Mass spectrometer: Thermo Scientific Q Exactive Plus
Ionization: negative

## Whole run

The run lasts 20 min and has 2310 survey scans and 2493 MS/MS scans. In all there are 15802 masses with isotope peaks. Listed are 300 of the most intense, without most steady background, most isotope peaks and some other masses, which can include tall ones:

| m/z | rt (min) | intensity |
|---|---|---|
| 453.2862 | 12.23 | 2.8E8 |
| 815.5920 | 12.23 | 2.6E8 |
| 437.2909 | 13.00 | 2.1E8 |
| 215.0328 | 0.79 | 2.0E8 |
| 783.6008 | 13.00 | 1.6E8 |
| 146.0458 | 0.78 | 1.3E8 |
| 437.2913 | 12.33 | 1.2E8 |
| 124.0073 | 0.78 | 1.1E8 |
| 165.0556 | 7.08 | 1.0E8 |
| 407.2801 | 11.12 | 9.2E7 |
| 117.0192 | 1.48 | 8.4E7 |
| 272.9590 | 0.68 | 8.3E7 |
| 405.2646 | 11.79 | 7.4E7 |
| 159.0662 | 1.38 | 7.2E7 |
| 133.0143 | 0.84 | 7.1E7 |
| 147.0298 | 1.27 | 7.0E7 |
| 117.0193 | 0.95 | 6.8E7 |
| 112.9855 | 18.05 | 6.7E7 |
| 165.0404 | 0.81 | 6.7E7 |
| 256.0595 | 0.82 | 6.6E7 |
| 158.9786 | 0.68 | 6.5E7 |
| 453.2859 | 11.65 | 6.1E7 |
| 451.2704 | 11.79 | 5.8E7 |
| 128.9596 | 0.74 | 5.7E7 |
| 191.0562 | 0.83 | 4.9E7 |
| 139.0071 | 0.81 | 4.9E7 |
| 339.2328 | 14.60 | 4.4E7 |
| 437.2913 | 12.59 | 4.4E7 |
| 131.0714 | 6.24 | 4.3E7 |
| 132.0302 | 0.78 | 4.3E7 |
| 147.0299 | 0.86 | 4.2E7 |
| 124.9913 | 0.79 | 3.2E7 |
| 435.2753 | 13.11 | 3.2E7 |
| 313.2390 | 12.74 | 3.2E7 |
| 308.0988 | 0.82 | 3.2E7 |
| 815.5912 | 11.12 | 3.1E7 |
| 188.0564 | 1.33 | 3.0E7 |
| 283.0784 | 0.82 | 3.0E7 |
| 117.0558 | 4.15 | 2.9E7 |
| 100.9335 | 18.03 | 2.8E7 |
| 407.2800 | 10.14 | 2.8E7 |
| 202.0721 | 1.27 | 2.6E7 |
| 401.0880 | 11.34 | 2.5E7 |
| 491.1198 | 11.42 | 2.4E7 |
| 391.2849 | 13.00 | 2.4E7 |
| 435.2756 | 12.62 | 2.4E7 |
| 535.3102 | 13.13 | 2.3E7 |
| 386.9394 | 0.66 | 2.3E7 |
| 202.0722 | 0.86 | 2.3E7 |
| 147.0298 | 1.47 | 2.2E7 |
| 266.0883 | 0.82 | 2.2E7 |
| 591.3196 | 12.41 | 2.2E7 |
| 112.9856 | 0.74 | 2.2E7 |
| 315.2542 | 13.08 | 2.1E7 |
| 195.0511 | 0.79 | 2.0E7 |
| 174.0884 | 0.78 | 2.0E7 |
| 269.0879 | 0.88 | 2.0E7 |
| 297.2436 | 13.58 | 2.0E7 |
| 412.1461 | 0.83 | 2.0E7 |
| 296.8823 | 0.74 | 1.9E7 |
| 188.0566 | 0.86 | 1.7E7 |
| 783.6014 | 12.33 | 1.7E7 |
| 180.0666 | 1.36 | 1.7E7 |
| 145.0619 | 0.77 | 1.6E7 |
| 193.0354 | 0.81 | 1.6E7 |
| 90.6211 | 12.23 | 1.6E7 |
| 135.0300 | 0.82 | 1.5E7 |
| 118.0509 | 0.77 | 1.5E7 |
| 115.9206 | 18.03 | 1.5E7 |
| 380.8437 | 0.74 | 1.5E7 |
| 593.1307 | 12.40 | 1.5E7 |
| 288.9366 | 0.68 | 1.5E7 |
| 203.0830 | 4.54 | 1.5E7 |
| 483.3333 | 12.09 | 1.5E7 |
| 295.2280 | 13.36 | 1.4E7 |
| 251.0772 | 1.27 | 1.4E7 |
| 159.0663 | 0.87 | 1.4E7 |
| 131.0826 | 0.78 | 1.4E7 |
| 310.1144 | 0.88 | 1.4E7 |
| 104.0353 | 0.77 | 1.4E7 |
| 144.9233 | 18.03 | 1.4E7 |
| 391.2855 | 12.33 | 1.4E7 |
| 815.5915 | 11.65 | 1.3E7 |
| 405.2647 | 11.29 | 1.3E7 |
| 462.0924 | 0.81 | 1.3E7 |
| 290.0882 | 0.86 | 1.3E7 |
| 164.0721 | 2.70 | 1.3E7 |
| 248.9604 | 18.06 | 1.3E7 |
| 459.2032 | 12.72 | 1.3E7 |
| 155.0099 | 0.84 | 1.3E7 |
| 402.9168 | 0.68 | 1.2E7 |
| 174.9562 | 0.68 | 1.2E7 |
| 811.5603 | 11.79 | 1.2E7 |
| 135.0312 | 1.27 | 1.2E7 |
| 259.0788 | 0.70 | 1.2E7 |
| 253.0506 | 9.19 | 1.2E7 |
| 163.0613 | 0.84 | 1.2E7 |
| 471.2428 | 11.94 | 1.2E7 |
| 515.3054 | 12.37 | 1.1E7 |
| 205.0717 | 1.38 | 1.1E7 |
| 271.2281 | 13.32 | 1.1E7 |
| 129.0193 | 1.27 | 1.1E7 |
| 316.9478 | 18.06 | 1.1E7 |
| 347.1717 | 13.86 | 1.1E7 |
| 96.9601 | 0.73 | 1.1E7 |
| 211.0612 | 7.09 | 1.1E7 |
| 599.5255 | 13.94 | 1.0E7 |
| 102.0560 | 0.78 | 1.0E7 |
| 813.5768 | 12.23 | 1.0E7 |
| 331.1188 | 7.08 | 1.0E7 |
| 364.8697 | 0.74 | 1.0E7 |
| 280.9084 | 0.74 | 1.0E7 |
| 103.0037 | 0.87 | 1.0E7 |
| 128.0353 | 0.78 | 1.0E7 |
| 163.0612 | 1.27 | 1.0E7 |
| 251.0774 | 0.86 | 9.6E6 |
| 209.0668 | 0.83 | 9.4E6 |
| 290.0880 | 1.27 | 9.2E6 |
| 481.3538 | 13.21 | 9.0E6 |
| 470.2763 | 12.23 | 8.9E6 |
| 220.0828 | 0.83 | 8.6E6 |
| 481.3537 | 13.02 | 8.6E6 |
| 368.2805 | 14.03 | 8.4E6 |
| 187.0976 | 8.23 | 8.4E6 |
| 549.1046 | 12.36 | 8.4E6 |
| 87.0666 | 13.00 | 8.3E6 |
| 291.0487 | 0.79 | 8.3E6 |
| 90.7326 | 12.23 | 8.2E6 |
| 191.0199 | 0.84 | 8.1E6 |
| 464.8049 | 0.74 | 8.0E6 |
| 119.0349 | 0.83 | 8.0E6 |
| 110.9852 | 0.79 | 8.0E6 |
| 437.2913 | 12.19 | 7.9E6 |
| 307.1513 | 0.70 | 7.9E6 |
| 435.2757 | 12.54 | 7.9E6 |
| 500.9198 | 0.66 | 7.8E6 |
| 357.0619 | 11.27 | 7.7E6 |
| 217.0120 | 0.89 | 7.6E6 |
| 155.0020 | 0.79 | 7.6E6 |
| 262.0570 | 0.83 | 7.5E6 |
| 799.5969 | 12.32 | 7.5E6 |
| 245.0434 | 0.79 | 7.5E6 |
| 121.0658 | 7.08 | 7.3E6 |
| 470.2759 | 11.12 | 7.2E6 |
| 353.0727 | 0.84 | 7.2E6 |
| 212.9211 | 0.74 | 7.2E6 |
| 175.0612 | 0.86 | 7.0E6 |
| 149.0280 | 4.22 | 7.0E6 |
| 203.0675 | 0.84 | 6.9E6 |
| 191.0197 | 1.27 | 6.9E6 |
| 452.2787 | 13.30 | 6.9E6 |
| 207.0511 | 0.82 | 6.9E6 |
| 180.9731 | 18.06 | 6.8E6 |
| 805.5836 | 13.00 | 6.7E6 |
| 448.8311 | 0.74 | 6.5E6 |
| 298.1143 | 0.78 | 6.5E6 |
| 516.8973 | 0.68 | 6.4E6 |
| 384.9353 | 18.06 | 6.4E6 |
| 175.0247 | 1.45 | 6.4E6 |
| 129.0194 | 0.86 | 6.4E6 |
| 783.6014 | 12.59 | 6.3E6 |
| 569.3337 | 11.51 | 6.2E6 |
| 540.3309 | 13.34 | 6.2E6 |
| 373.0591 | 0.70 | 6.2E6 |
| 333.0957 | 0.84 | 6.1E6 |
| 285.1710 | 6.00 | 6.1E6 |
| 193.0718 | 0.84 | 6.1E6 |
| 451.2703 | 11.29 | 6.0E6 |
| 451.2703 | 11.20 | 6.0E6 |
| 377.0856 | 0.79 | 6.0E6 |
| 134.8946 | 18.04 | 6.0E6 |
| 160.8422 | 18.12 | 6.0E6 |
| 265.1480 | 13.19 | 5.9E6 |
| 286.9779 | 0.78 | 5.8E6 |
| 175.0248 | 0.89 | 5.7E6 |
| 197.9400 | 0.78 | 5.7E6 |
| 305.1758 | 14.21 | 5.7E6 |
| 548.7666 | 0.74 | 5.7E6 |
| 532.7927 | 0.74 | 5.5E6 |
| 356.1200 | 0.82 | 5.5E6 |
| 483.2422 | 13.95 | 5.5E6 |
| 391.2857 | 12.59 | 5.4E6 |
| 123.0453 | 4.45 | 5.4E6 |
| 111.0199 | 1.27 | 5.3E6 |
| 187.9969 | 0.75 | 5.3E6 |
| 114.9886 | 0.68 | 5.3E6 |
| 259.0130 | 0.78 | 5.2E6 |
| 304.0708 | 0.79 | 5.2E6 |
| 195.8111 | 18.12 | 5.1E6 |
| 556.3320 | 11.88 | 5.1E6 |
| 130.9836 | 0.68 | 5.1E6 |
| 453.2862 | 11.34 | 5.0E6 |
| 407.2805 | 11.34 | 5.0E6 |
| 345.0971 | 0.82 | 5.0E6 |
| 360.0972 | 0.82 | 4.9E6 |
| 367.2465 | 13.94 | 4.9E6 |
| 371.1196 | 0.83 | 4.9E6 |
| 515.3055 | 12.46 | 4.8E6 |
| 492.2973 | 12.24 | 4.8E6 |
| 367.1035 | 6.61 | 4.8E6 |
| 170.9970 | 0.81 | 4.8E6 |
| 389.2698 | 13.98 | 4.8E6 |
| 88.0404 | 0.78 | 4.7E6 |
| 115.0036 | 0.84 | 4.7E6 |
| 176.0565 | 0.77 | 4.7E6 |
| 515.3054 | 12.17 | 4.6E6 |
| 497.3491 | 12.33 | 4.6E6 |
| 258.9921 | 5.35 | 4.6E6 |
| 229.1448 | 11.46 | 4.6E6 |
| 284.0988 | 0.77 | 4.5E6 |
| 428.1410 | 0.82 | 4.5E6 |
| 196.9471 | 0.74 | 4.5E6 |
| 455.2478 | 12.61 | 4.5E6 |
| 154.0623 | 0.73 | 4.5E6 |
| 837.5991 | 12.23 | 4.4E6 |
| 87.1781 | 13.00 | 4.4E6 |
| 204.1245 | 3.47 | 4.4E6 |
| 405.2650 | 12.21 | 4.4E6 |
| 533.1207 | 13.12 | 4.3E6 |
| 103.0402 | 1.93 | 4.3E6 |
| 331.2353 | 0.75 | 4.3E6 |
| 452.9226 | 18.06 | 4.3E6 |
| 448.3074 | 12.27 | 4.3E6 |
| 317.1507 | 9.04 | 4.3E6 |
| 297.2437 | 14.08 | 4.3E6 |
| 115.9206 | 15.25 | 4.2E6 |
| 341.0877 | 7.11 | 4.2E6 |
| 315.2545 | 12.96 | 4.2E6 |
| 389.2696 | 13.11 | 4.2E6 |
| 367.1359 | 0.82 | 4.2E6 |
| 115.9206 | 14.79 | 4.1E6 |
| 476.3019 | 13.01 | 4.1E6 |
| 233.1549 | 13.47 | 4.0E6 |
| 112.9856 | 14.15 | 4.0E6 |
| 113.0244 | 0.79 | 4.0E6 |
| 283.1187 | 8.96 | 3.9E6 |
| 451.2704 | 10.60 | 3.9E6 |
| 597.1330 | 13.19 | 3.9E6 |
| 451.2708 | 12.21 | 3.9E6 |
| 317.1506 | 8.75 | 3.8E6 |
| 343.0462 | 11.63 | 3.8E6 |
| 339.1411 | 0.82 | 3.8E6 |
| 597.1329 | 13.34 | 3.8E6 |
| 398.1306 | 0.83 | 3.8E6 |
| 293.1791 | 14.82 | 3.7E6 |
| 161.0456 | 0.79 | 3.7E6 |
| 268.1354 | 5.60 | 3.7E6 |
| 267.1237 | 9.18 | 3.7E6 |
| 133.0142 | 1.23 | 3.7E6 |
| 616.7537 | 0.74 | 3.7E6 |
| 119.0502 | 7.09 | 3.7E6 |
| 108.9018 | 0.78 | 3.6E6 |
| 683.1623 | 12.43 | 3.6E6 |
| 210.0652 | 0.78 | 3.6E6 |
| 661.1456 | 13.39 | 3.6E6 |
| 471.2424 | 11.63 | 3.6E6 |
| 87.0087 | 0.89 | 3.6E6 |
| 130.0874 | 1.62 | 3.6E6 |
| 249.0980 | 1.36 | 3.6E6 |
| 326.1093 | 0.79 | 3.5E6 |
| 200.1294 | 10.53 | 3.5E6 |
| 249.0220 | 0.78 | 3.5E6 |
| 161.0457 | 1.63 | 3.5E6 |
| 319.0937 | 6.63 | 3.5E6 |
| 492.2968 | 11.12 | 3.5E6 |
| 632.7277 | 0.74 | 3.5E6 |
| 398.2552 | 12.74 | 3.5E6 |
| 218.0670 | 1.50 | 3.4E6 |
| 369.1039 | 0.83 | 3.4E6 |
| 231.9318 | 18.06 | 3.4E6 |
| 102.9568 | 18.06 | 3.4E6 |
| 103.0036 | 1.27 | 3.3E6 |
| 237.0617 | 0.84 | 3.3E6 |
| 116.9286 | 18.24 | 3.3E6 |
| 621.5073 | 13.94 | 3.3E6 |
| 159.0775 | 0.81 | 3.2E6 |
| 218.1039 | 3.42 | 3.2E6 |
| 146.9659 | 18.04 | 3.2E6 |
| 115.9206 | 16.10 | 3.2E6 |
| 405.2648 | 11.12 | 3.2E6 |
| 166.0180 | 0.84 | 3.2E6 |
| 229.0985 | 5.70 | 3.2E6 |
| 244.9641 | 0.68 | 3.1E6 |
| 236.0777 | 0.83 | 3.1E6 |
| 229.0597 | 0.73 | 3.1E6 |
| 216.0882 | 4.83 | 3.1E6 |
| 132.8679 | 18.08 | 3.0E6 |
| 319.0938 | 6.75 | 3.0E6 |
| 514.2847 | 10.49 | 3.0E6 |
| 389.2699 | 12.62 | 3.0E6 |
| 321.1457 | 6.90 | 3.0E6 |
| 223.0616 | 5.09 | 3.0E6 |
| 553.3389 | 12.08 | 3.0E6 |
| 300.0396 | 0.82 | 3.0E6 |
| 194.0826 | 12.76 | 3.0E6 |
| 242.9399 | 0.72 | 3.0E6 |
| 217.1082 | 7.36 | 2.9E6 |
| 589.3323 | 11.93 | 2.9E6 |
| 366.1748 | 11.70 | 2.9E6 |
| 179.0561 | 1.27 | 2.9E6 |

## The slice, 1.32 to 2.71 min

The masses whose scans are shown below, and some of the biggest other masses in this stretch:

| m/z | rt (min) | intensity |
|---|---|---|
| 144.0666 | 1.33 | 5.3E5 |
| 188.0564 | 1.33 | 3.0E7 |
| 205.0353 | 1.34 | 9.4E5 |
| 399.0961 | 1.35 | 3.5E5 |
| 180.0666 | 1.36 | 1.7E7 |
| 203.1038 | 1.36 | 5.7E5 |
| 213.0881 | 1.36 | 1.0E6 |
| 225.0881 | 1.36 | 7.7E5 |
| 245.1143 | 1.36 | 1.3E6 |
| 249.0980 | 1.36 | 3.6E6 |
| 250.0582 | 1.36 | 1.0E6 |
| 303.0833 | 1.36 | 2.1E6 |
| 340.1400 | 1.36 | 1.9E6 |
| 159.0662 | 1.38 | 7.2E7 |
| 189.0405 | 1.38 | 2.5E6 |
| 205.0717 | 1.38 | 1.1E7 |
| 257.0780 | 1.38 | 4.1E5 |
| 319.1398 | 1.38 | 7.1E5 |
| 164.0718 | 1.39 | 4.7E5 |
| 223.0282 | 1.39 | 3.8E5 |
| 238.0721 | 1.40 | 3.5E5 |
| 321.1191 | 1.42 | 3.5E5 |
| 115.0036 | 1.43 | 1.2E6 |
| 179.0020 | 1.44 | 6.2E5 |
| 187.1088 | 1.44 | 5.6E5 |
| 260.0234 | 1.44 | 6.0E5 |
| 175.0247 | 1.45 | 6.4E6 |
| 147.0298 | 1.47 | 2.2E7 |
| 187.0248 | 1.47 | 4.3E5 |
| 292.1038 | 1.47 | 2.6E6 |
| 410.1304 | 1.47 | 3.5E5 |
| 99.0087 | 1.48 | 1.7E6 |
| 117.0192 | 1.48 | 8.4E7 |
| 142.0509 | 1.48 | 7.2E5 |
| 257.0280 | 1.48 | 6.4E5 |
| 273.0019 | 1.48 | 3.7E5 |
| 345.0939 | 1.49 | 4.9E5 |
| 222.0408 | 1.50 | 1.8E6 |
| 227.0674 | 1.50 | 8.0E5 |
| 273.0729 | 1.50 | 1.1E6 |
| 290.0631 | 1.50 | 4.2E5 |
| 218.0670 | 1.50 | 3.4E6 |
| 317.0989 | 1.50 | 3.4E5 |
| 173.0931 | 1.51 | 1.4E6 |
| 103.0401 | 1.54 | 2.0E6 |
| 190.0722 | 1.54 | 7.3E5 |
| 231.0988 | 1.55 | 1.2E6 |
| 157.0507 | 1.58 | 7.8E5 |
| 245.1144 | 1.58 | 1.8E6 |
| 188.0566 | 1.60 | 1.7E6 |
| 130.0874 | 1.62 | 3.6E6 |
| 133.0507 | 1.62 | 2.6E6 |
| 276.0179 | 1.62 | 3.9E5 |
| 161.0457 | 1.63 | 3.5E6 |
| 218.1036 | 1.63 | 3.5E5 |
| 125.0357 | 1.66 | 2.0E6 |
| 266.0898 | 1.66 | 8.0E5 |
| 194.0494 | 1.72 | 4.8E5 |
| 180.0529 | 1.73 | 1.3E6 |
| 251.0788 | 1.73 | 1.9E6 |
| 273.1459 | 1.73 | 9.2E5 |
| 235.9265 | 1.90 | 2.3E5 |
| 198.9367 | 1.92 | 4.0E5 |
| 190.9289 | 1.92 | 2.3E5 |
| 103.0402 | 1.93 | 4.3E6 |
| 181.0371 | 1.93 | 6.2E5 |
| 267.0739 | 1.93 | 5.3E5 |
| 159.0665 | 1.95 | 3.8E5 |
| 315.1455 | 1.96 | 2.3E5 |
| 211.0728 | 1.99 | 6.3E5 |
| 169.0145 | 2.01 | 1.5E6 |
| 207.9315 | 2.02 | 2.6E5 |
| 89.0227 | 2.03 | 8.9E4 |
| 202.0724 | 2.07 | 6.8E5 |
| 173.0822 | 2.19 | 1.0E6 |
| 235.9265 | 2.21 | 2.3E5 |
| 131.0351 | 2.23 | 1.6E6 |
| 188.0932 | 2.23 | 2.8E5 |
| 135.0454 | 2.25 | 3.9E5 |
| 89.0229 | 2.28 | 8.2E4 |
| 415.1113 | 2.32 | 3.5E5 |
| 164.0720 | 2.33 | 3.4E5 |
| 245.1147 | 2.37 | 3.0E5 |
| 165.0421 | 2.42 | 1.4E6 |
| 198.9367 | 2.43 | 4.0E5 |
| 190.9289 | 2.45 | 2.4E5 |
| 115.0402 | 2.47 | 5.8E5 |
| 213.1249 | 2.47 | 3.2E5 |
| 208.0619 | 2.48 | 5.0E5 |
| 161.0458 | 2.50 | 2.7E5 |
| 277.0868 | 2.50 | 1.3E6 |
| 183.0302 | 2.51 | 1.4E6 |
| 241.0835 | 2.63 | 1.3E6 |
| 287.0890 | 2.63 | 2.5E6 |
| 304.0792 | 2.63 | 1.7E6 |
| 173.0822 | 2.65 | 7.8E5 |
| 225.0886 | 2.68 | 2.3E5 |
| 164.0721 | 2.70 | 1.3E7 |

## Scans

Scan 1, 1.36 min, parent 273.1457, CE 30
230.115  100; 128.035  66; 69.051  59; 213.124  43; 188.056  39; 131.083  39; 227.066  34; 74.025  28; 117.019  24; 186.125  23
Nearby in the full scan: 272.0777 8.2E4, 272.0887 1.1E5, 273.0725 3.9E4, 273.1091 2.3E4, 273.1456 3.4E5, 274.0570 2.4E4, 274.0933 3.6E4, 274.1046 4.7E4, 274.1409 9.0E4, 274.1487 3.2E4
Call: The ion is C12H21N2O5-. Likely class: Carboxylic acids and derivatives. A better scan would help confirm this.
Peak assignments:
74.025 C2H4NO2-
117.019 C4H5O4-
128.035 C5H6NO3-
131.083 C5H11N2O2-
188.056 C7H10NO5- (loss of C5H11N)
213.124 C10H17N2O3- (loss of C2H4O2)

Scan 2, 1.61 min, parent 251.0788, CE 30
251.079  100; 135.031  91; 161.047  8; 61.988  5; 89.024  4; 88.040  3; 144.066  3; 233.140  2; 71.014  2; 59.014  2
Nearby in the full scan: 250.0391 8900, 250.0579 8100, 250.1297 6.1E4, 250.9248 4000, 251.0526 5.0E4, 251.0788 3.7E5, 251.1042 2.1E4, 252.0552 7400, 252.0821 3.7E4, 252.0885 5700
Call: The ion is C10H11N4O4-. Likely class: Purine nucleosides.
Peak assignments:
89.024 C3H5O3-
135.031 C5H3N4O-
161.047 C7H5N4O- (loss of C3H6O3)
251.079 precursor

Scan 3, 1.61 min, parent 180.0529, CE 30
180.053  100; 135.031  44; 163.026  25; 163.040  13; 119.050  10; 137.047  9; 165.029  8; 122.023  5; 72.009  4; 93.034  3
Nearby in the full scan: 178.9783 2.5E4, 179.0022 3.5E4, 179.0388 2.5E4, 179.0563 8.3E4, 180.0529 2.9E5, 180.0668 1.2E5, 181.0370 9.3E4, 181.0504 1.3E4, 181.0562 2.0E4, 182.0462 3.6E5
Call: Ion C6H6N5O2-, likely [M-H]- of C6H7N5O2; structure open. Likely class: Imidazopyrimidines.
Peak assignments:
72.009 C2H2NO2-
122.023 C4H2N4O-•
135.031 C5H3N4O- (loss of CH3NO)
137.047 C5H5N4O- (loss of HNCO)
180.053 precursor
Chance of each structure for C6H7N5O2 [M-H]-:
2-imino-7-methyl-3H-purine-6,8-diol, Cn1c(=O)[nH]c2[nH]c(N)nc(=O)c21: 0.22
2-amino-9-methyl-1,7-dihydropurine-6,8-dione, Cn1c(=O)[nH]c2c(=O)[nH]c(N)nc21: 0.19
2-amino-3-methyl-7,9-dihydropurine-6,8-dione, Cn1c(N)nc(=O)c2[nH]c(=O)[nH]c21: 0.08
Cn1c(=O)[nH]c2c(N)[nH]c(=O)nc21: 0.08
2-amino-4a,5,7,8-tetrahydropteridine-4,6-dione, NC1=NC(=O)C2NC(=O)CNC2=N1: 0.04
none of these: 0.39

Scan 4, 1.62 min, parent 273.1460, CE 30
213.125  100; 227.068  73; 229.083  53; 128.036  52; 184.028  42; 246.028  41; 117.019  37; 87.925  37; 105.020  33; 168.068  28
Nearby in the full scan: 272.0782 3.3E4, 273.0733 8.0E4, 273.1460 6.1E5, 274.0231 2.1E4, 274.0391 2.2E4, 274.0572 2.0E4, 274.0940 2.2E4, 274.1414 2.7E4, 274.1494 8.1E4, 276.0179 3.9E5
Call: Tentative composition C12H21N2O5-.

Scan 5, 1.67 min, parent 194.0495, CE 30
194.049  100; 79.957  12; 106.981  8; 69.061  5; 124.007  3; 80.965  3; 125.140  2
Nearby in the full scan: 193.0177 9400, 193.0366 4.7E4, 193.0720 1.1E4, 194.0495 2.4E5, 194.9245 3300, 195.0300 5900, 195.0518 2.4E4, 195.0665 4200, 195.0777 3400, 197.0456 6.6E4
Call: The ion is C6H12NO4S-.
Peak assignments:
80.965 HO3S-
106.981 C2H3O3S- (loss of C4H9NO)
124.007 C2H6NO3S- (loss of C4H6O)
194.049 precursor

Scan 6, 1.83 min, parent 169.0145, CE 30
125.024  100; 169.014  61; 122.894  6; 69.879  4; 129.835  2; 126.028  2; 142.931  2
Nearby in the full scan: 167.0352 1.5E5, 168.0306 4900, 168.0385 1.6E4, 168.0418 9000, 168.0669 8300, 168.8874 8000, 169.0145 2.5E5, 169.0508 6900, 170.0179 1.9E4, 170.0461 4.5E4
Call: Ion C7H5O5-, likely [M-H]- of C7H6O5; structure open.
Peak assignments:
125.024 C6H5O3- (loss of CO2)
169.014 precursor
Chance of each structure for C7H6O5 [M-H]-:
3,4-dihydroxy-5-oxocyclohexa-1,3-diene-1-carboxylic acid, O=C(O)C1=CC(O)=C(O)C(=O)C1: 0.13
Phloroglucinol carboxylic acid, O=C(O)c1c(O)cc(O)cc1O: 0.03
none of these: 0.84

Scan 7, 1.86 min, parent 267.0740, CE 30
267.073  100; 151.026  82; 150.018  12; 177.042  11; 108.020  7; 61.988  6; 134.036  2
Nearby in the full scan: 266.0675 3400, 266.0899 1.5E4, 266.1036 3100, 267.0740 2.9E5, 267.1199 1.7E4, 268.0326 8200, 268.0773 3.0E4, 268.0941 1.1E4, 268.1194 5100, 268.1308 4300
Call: Ion C10H11N4O5-, likely [M-H]- of C10H12N4O5; structure open. Likely class: Purine nucleosides.
Peak assignments:
108.020 C4H2N3O-
151.026 C5H3N4O2-
177.042 C7H5N4O2- (loss of C3H6O3)
267.073 precursor
Chance of each structure for C10H12N4O5 [M-H]-:
O=c1[nH]c(=O)c2ncn(C3CC(O)C(CO)O3)c2[nH]1: 0.14
xanthosine, O=c1nc(O)c2c(ncn2C2CC(O)C(CO)O2)[nH]1: 0.11
O=c1[nH]c2ncn(C3CC(O)C(CO)O3)c(=O)c2[nH]1: 0.04
none of these: 0.71

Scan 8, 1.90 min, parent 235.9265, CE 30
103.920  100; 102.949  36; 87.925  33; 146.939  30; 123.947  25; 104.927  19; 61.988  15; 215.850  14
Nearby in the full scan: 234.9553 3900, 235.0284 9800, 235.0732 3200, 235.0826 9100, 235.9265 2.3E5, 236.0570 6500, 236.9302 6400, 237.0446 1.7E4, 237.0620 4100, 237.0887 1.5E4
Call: Likely inorganic or metal-containing ion.

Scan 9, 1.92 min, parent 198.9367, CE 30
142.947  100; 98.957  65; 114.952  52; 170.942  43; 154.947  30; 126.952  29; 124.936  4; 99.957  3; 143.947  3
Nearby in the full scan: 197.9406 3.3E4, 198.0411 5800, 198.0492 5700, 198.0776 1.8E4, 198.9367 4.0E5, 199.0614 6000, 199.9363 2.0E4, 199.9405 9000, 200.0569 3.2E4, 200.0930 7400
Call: Likely inorganic or metal-containing ion.

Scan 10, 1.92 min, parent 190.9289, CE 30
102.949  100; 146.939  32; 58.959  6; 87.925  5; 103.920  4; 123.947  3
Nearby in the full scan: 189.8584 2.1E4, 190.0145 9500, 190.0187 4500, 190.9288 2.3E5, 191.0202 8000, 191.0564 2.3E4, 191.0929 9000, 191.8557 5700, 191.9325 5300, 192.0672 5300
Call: Likely inorganic or metal-containing ion.

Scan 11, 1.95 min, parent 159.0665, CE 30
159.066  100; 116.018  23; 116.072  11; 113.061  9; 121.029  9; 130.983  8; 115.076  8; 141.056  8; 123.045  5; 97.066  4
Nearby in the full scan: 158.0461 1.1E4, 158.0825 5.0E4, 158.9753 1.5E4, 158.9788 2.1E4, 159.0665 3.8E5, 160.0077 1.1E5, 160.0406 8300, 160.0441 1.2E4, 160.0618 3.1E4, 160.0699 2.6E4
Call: The ion is C7H11O4-.

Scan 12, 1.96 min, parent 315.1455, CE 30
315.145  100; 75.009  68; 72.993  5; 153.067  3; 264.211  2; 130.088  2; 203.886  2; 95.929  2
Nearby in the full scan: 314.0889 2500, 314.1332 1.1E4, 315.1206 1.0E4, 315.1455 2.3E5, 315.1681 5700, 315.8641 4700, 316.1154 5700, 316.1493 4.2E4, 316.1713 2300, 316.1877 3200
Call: Tentative composition C15H23O7-.
Peak assignments:
72.993 C2HO3-
75.009 C2H3O3-
315.145 precursor

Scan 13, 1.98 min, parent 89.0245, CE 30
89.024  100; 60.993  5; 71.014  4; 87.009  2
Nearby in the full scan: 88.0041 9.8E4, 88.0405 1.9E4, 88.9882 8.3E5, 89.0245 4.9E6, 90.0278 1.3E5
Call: Tentatively Lactic acid, CC(O)C(=O)O or a related isomer (C3H6O3, [M-H]-).
Peak assignments:
60.993 CHO3- (loss of C2H4)
71.014 C3H3O2- (loss of H2O)
89.024 precursor
Chance of each structure for C3H6O3 [M-H]-:
Lactic acid, CC(O)C(=O)O: 0.43
Dihydroxyacetone, O=C(CO)CO: 0.06
none of these: 0.51

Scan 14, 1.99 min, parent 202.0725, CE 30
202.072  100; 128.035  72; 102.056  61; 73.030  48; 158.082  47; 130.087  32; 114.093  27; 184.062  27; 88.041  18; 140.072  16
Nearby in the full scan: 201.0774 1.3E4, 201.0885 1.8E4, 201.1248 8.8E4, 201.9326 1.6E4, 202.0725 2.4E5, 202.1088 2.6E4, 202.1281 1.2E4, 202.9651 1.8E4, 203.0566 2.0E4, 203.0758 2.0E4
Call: The ion is C8H12NO5-. Likely class: Carboxylic acids and derivatives.
Peak assignments:
73.030 C3H5O2-
88.041 C3H6NO2-
102.056 C4H8NO2-
114.093 C6H12NO- (loss of C2O4)
128.035 C5H6NO3- (loss of C3H6O2)
130.087 C6H12NO2- (loss of C2O3)
140.072 C7H10NO2- (loss of CH2O3)
158.082 C7H12NO3- (loss of CO2)
184.062 C8H10NO4- (loss of H2O)
202.072 precursor

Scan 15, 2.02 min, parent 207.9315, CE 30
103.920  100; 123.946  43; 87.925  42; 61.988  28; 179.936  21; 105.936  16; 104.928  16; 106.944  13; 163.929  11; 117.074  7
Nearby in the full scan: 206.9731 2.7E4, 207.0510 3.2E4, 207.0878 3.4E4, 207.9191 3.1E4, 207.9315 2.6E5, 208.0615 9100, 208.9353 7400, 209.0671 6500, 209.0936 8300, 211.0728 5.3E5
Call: Likely inorganic or metal-containing ion.

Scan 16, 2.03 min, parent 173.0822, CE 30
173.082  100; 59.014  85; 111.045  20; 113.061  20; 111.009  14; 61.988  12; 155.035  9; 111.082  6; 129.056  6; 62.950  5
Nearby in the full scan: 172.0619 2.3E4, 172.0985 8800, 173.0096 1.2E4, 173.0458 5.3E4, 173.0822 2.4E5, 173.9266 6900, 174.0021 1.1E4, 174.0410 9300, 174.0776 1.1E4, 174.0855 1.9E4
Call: The ion is C8H13O4-.
Peak assignments:
59.014 C2H3O2-
111.009 C5H3O3-
111.045 C6H7O2- (loss of C2H6O2)
111.082 C7H11O- (loss of CH2O3)
113.061 C6H9O2- (loss of C2H4O2)
129.056 C6H9O3- (loss of C2H4O)
173.082 precursor

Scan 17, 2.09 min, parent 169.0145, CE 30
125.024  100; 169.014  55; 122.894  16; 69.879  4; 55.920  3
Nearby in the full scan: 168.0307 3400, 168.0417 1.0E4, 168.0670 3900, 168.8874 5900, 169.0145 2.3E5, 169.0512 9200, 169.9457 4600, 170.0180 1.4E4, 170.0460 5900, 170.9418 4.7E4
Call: Ion C7H5O5-, likely [M-H]- of C7H6O5; structure open.
Peak assignments:
125.024 C6H5O3- (loss of CO2)
169.014 precursor
Chance of each structure for C7H6O5 [M-H]-:
3,4-dihydroxy-5-oxocyclohexa-1,3-diene-1-carboxylic acid, O=C(O)C1=CC(O)=C(O)C(=O)C1: 0.13
Phloroglucinol carboxylic acid, O=C(O)c1c(O)cc(O)cc1O: 0.03
none of these: 0.84

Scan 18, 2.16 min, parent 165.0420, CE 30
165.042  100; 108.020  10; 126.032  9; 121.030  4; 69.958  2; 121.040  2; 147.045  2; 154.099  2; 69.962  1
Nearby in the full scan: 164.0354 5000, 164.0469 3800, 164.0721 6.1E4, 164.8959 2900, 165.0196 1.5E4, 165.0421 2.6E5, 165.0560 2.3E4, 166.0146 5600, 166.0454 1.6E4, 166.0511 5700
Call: [M-H]- of C6H6N4O2, probably 1-Methylxanthine, Cn1c(=O)[nH]c2nc[nH]c2c1=O. Likely class: Imidazopyrimidines.
Peak assignments:
108.020 C4H2N3O- (loss of C2H3NO)
126.032 C4H4N3O2- (loss of C2HN)
165.042 precursor
Chance of each structure for C6H6N4O2 [M-H]-:
1-Methylxanthine, Cn1c(=O)[nH]c2nc[nH]c2c1=O: 0.85
none of these: 0.15

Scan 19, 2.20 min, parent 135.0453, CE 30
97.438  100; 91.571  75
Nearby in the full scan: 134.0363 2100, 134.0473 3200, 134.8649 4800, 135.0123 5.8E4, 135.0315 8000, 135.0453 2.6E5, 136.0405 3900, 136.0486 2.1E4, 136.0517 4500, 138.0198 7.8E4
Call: Tentative composition C8H7O2-. A better scan would help confirm this. Much of the strong signal is not assigned to this ion.

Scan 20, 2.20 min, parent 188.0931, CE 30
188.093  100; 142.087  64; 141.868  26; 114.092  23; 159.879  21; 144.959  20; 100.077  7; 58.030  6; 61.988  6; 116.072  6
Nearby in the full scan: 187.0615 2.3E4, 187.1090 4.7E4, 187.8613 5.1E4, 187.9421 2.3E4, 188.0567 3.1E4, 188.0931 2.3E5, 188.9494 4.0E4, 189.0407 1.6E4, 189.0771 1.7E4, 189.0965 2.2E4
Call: The ion is C8H14NO4-.
Peak assignments:
58.030 C2H4NO-
100.077 C5H10NO- (loss of C3H4O3)
114.092 C6H12NO- (loss of C2H2O3)
116.072 C5H10NO2- (loss of C3H4O2)
142.087 C7H12NO2- (loss of CH2O2)
188.093 precursor

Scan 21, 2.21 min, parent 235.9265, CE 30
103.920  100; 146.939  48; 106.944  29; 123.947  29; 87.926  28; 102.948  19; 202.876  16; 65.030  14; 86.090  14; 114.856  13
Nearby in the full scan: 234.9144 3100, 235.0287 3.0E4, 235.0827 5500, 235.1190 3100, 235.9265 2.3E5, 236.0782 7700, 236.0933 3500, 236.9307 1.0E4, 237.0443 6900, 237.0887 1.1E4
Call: Likely inorganic or metal-containing ion.

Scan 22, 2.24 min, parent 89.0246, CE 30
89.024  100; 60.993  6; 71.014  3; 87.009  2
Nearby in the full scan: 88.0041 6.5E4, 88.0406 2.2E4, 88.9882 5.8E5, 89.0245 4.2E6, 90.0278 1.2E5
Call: Tentatively Lactic acid, CC(O)C(=O)O or a related isomer (C3H6O3, [M-H]-).
Peak assignments:
60.993 CHO3- (loss of C2H4)
71.014 C3H3O2- (loss of H2O)
89.024 precursor
Chance of each structure for C3H6O3 [M-H]-:
Lactic acid, CC(O)C(=O)O: 0.22
Dihydroxyacetone, O=C(CO)CO: 0.06
none of these: 0.72

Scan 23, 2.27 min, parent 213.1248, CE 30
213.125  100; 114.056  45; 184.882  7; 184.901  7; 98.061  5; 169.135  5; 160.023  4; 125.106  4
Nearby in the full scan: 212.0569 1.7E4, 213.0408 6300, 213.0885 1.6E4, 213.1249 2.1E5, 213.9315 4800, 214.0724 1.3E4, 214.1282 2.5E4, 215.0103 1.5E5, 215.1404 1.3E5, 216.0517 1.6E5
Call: Ion C10H17N2O3-, likely [M-H]- of C10H18N2O3; structure open. Likely class: Carboxylic acids and derivatives.
Peak assignments:
98.061 C5H8NO-
114.056 C5H8NO2- (loss of C5H9NO)
169.135 C9H17N2O- (loss of CO2)
213.125 precursor
Chance of each structure for C10H18N2O3 [M-H]-:
Valylproline, CC(C)C(N)C(=O)N1CCCC1C(=O)O: 0.13
1-(4-amino-2-methylbutanoyl)pyrrolidine-2-carboxylic acid, CC(CCN)C(=O)N1CCCC1C(=O)O: 0.09
1-(4-aminopentanoyl)pyrrolidine-2-carboxylic acid, CC(N)CCC(=O)N1CCCC1C(=O)O: 0.03
none of these: 0.75

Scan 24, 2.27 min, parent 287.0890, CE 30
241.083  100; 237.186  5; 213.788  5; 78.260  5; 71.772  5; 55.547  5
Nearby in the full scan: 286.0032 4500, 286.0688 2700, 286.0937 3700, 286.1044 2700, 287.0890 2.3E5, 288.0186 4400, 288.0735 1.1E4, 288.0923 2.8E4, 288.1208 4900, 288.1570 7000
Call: Tentative composition C11H15N2O7-.
Peak assignments:
241.083 C10H13N2O5- (loss of CH2O2)

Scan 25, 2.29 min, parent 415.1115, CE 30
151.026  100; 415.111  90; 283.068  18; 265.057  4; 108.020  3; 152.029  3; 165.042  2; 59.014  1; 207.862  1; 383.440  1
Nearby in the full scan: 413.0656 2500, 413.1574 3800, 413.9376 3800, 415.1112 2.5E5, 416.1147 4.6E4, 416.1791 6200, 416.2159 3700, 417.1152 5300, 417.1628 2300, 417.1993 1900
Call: Ion C15H19N4O10-, likely [M-H]- of C15H20N4O10; structure open.
Peak assignments:
151.026 C5H3N4O2-
283.068 C10H11N4O6-
415.111 precursor

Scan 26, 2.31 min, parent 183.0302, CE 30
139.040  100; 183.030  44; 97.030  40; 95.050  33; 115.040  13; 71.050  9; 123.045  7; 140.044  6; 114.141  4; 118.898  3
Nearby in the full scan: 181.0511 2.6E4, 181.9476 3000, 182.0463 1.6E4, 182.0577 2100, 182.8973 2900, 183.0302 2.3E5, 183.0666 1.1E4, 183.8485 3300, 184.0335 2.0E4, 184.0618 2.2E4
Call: Tentatively 2,4,6-trihydroxy-3-methylbenzoic acid, Cc1c(O)cc(O)c(C(=O)O)c1O or a related isomer (C8H8O5, [M-H]-). Likely class: Benzene and substituted derivatives.
Peak assignments:
95.050 C6H7O- (loss of C2O4)
97.030 C5H5O2- (loss of C3H2O3)
139.040 C7H7O3- (loss of CO2)
183.030 precursor
Chance of each structure for C8H8O5 [M-H]-:
2,4,6-trihydroxy-3-methylbenzoic acid, Cc1c(O)cc(O)c(C(=O)O)c1O: 0.47
2-(4-hydroxy-2-methyl-6-oxopyran-3-yl)acetic acid, Cc1oc(=O)cc(O)c1CC(=O)O: 0.03
none of these: 0.50

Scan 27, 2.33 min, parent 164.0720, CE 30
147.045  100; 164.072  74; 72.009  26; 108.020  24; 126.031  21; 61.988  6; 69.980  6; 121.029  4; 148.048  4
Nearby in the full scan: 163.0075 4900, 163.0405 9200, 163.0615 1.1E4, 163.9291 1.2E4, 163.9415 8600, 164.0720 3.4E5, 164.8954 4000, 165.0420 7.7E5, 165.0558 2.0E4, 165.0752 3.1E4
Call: [M-H]- of C9H11NO2, probably Phenylalanine, NC(Cc1ccccc1)C(=O)O. Likely class: Carboxylic acids and derivatives.
Peak assignments:
72.009 C2H2NO2- (loss of C7H8)
121.029 C7H5O2- (loss of C2H5N)
147.045 C9H7O2- (loss of NH3)
164.072 precursor
Chance of each structure for C9H11NO2 [M-H]-:
Phenylalanine, NC(Cc1ccccc1)C(=O)O: 0.71
none of these: 0.29

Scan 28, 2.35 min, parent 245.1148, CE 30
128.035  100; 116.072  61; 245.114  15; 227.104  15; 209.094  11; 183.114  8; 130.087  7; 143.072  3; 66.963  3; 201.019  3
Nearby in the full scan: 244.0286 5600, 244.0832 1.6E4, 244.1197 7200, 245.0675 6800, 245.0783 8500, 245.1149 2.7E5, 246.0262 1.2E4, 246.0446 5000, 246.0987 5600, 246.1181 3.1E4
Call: The ion is C10H17N2O5-. Likely class: Carboxylic acids and derivatives.
Peak assignments:
116.072 C5H10NO2-
128.035 C5H6NO3-
130.087 C6H12NO2-
183.114 C9H15N2O2- (loss of CH2O3)
209.094 C10H13N2O3- (loss of 2 H2O)
227.104 C10H15N2O4- (loss of H2O)
245.114 precursor

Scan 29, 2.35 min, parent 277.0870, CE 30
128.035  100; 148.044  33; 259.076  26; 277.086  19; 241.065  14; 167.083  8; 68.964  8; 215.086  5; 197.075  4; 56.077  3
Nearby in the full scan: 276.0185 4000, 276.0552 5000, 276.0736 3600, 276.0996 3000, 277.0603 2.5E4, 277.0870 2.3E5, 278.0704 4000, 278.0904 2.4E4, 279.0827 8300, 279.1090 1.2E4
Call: Neutral formula C10H18N2O5S ([M-H]-); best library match gamma-Glutamylmethionine, SMILES CSCCC(N=C(O)CCC(N)C(=O)O)C(=O)O. A positional isomer or stereoisomer could give the same spectrum. Belongs to Carboxylic acids and derivatives.
Peak assignments:
128.035 C5H6NO3-
148.044 C5H10NO2S-
167.083 C8H11N2O2-
197.075 C9H13N2OS- (loss of CH4O4)
215.086 C9H15N2O2S- (loss of CH2O3)
241.065 C10H13N2O3S- (loss of 2 H2O)
259.076 C10H15N2O4S- (loss of H2O)
277.086 precursor

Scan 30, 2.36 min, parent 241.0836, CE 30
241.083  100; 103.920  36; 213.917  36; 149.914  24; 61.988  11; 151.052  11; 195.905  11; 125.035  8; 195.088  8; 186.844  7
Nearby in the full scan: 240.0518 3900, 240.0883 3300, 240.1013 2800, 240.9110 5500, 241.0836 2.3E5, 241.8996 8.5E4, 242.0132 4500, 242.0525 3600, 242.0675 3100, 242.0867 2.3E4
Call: Appears at about the same time as scan 24, and the two masses fit one molecule, C10H14N2O5, as [M+HCOO]- there and [M-H]- here. So this ion is probably C10H13N2O5-.

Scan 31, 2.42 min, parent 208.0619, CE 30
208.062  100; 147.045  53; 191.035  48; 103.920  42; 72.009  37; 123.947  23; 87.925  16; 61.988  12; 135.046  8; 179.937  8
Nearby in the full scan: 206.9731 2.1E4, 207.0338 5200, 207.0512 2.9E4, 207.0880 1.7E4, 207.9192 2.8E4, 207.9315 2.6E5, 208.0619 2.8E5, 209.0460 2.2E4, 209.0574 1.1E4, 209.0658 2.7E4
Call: The ion is C10H10NO4-. Likely class: Carboxylic acids and derivatives.
Peak assignments:
72.009 C2H2NO2-
135.046 C8H7O2- (loss of C2H3NO2)
147.045 C9H7O2- (loss of CH3NO2)
191.035 C10H7O4- (loss of NH3)
208.062 precursor

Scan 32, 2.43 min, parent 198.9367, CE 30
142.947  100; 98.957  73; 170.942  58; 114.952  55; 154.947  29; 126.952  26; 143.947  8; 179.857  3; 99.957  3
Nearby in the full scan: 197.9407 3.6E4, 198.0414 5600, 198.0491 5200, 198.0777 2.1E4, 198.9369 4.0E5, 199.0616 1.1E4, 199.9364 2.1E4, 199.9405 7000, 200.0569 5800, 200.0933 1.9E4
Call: Likely inorganic or metal-containing ion.

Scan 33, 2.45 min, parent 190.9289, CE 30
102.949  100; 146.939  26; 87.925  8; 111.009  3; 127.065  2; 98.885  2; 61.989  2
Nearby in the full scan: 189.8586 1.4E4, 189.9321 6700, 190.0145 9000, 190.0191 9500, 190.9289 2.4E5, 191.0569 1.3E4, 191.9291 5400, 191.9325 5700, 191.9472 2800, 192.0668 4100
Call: Likely inorganic or metal-containing ion.

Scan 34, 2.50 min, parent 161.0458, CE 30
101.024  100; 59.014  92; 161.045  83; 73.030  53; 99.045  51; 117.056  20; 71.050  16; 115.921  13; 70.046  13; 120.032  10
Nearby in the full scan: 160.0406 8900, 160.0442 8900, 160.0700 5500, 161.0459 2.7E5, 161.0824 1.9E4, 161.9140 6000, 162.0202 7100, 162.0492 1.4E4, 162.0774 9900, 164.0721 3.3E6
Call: The ion is C6H9O5-.
Peak assignments:
59.014 C2H3O2-
71.050 C4H7O- (loss of C2H2O4)
73.030 C3H5O2- (loss of C3H4O3)
99.045 C5H7O2- (loss of CH2O3)
101.024 C4H5O3- (loss of C2H4O2)
117.056 C5H9O3- (loss of CO2)
161.045 precursor

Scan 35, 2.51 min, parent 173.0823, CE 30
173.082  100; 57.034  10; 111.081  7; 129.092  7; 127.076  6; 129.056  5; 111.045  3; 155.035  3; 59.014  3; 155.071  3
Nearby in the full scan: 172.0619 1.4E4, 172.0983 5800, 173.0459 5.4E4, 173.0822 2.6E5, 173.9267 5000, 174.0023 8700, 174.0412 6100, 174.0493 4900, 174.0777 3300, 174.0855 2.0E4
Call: The ion is C8H13O4-.
Peak assignments:
57.034 C3H5O-
59.014 C2H3O2-
111.045 C6H7O2- (loss of C2H6O2)
111.081 C7H11O- (loss of CH2O3)
127.076 C7H11O2- (loss of CH2O2)
129.056 C6H9O3- (loss of C2H4O)
129.092 C7H13O2- (loss of CO2)
155.071 C8H11O3- (loss of H2O)
173.082 precursor

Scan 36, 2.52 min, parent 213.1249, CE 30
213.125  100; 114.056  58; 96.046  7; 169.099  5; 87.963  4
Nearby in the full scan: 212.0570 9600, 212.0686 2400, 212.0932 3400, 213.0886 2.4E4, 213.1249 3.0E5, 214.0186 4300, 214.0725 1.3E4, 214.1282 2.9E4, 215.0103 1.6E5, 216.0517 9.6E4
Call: Ion C10H17N2O3-, likely [M-H]- of C10H18N2O3; structure open. Likely class: Carboxylic acids and derivatives.
Peak assignments:
96.046 C5H6NO-
114.056 C5H8NO2- (loss of C5H9NO)
169.099 C8H13N2O2- (loss of C2H4O)
213.125 precursor

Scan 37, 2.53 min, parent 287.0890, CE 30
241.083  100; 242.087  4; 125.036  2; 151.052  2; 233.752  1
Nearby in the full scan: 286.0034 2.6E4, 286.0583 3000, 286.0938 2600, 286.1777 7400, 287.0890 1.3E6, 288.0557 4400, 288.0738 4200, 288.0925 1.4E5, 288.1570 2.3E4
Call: The ion is C11H15N2O7-. Likely class: Pyrimidine nucleosides.
Peak assignments:
241.083 C10H13N2O5- (loss of CH2O2)

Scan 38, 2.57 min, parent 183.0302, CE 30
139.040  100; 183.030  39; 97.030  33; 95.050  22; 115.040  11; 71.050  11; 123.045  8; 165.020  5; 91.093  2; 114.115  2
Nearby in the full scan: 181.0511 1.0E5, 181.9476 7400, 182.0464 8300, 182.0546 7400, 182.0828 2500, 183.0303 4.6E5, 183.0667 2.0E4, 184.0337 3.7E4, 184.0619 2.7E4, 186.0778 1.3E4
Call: Tentatively 2,4,6-trihydroxy-3-methylbenzoic acid, Cc1c(O)cc(O)c(C(=O)O)c1O or a related isomer (C8H8O5, [M-H]-). Likely class: Benzene and substituted derivatives.
Peak assignments:
95.050 C6H7O- (loss of C2O4)
97.030 C5H5O2- (loss of C3H2O3)
139.040 C7H7O3- (loss of CO2)
165.020 C8H5O4- (loss of H2O)
183.030 precursor
Chance of each structure for C8H8O5 [M-H]-:
2,4,6-trihydroxy-3-methylbenzoic acid, Cc1c(O)cc(O)c(C(=O)O)c1O: 0.47
2-(4-hydroxy-2-methyl-6-oxopyran-3-yl)acetic acid, Cc1oc(=O)cc(O)c1CC(=O)O: 0.03
none of these: 0.50

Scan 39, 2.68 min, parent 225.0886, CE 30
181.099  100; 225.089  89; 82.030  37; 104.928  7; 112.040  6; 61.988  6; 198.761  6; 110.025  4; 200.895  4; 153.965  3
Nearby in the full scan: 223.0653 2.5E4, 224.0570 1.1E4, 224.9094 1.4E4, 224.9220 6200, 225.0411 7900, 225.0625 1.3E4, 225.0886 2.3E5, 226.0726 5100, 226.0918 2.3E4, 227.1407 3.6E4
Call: Ion C10H13N2O4-, likely [M-H]- of C10H14N2O4; structure open. Likely class: Carboxylic acids and derivatives.
Peak assignments:
82.030 C4H4NO-
110.025 C5H4NO2-
112.040 C5H6NO2-
181.099 C9H13N2O2- (loss of CO2)
225.089 precursor
Chance of each structure for C10H14N2O4 [M-H]-:
Cyclo(Pro-Glu), O=C(O)CCC1NC(=O)C2CCCN2C1=O: 0.48
O=C(O)C1CCC(=O)N1C(=O)C1CCCN1: 0.09
PyroGlu-Pro, O=C1CCC(C(=O)N2CCCC2C(=O)O)N1: 0.07
3-(1-cyclobutyl-2,5-dioxoimidazolidin-4-yl)propanoic acid, O=C(O)CCC1NC(=O)N(C2CCC2)C1=O: 0.04
none of these: 0.32

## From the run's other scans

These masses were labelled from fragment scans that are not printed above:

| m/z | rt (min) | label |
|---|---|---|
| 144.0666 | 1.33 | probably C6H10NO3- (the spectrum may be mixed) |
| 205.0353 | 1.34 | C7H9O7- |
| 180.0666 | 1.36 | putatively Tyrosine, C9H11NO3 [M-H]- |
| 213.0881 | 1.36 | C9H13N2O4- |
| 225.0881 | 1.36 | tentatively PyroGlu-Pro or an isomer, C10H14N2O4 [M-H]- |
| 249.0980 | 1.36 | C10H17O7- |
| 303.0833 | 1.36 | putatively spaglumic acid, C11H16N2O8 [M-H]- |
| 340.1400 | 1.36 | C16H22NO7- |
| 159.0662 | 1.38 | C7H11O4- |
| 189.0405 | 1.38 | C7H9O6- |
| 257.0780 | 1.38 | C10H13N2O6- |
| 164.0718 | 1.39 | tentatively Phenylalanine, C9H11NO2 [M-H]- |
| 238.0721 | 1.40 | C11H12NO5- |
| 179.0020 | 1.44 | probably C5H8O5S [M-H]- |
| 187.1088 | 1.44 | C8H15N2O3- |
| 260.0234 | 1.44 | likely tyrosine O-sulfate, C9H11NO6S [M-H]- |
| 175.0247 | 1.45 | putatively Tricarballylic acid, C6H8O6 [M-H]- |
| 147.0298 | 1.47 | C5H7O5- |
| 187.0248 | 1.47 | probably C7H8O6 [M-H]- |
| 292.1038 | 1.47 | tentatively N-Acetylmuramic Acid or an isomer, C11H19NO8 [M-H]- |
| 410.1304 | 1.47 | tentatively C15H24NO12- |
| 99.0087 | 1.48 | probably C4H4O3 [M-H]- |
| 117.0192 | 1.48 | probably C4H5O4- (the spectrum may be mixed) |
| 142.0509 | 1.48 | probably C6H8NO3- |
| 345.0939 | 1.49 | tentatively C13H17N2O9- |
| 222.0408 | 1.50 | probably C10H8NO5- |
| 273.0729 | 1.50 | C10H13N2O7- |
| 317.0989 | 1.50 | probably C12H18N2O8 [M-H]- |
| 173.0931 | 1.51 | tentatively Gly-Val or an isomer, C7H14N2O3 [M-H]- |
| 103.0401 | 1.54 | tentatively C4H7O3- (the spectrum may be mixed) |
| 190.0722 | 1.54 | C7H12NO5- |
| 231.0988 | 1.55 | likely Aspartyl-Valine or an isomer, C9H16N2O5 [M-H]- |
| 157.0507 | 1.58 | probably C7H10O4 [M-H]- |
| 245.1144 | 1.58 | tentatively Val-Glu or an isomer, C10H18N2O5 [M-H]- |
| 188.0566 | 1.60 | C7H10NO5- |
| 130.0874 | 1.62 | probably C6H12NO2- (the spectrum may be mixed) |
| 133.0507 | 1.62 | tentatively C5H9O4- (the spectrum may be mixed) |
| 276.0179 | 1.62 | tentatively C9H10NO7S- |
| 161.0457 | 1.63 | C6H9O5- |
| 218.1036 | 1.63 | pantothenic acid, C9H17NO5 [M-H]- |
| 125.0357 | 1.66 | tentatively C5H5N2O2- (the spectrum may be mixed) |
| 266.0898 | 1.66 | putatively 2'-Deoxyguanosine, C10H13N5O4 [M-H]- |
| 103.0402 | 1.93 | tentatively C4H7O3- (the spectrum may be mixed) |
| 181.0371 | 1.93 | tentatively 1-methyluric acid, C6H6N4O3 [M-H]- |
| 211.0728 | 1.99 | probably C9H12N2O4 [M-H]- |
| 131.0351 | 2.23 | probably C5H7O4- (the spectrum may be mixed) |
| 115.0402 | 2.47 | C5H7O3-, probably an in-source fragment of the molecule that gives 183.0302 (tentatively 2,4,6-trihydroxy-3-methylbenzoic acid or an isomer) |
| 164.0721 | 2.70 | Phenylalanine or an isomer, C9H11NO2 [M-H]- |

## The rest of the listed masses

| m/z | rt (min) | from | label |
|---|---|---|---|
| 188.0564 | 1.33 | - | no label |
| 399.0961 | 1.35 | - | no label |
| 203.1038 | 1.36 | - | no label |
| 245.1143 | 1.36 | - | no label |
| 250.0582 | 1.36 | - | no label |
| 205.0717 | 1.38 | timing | probably [M+HCOO]- of the molecule that gives 159.0662 (C7H12O4) |
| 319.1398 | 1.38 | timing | probably [2M-H]- of the molecule that gives 159.0662 (C7H12O4) |
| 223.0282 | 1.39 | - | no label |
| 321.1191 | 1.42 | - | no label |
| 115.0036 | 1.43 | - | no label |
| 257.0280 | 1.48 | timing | probably [M-H+CH3COONa]- of the molecule that gives 175.0247 (putatively Tricarballylic acid) |
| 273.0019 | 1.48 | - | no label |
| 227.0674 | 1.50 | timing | probably [M-H]- of the molecule that gives 273.0729 (C9H12N2O5) |
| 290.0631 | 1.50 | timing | probably [M+NO3]- of the molecule that gives 273.0729 (C9H12N2O5) |
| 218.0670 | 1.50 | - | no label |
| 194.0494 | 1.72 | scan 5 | C6H12NO4S- |
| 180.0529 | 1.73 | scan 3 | probably C6H7N5O2 [M-H]- |
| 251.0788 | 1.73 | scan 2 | C10H11N4O4- |
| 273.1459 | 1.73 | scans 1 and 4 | probably C12H21N2O5- |
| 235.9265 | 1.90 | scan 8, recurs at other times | probably an inorganic or metal-containing ion (perhaps background, or a peak's tail) |
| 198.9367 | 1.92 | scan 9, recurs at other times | probably an inorganic or metal-containing ion (perhaps background, or a peak's tail) |
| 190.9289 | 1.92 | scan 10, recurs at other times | probably an inorganic or metal-containing ion (perhaps background, or a peak's tail) |
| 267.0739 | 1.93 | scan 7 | probably C10H12N4O5 [M-H]- |
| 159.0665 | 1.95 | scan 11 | probably C7H11O4- |
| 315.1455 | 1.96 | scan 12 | tentatively C15H23O7- |
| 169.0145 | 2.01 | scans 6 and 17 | probably C7H6O5 [M-H]- |
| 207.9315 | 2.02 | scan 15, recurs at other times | probably an inorganic or metal-containing ion (perhaps background, or a peak's tail) |
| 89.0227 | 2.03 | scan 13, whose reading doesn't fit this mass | no label |
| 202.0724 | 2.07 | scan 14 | C8H12NO5- |
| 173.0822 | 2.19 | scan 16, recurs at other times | C8H13O4- (perhaps background, or a peak's tail) |
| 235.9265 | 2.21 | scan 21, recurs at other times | probably an inorganic or metal-containing ion (perhaps background, or a peak's tail) |
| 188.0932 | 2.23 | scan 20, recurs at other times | C8H14NO4- (perhaps background, or a peak's tail) |
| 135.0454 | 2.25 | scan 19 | tentatively C8H7O2- (the spectrum may be mixed) |
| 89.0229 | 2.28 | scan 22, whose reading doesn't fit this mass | no label |
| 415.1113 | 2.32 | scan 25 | probably C15H20N4O10 [M-H]- |
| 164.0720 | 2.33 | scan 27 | likely Phenylalanine, C9H11NO2 [M-H]- |
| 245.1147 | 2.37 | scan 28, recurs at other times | C10H17N2O5- (perhaps background, or a peak's tail) |
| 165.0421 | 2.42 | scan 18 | likely 1-Methylxanthine, C6H6N4O2 [M-H]- |
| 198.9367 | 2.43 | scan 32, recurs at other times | probably an inorganic or metal-containing ion (perhaps background, or a peak's tail) |
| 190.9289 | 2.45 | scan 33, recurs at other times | probably an inorganic or metal-containing ion (perhaps background, or a peak's tail) |
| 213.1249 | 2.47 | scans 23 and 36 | probably C10H18N2O3 [M-H]- |
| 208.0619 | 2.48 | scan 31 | C10H10NO4- |
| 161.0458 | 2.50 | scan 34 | C6H9O5- |
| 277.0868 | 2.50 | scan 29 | putatively gamma-Glutamylmethionine, C10H18N2O5S [M-H]- |
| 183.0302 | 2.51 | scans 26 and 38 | tentatively 2,4,6-trihydroxy-3-methylbenzoic acid or an isomer, C8H8O5 [M-H]- |
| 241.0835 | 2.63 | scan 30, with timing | probably [M-H]- of the molecule that gives 287.0890 (tentatively C10H14N2O5) |
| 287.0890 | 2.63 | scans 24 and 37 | tentatively C11H15N2O7-, which with 241.0835 and 304.0792 fits [M+HCOO]- of C10H14N2O5 |
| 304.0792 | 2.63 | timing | probably [M+NO3]- of the molecule that gives 287.0890 (tentatively C10H14N2O5) |
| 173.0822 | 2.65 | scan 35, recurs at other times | C8H13O4- (perhaps background, or a peak's tail) |
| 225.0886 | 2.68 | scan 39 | probably C10H14N2O4 [M-H]- |

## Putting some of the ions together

- At 1.38 min, 3 masses probably come from one molecule, C7H12O4: 159.0662 [M-H]-, 205.0717 [M+HCOO]- and 319.1398 [2M-H]-.
- At 1.45 min, 2 masses probably come from one molecule, putatively Tricarballylic acid (C6H8O6): 175.0247 [M-H]- and 257.0280 [M-H+CH3COONa]-.
- At 1.50 min, 3 masses probably come from one molecule, C9H12N2O5: 273.0729 [M+HCOO]-, 227.0674 [M-H]- and 290.0631 [M+NO3]-.
- At 2.51 min, 2 masses probably come from one molecule, tentatively 2,4,6-trihydroxy-3-methylbenzoic acid or an isomer (C8H8O5): 183.0302 [M-H]- and 115.0402 fragment.
- At 2.63 min, 3 masses probably come from one molecule, C10H14N2O5: 287.0890 [M+HCOO]-, 241.0835 [M-H]- and 304.0792 [M+NO3]-.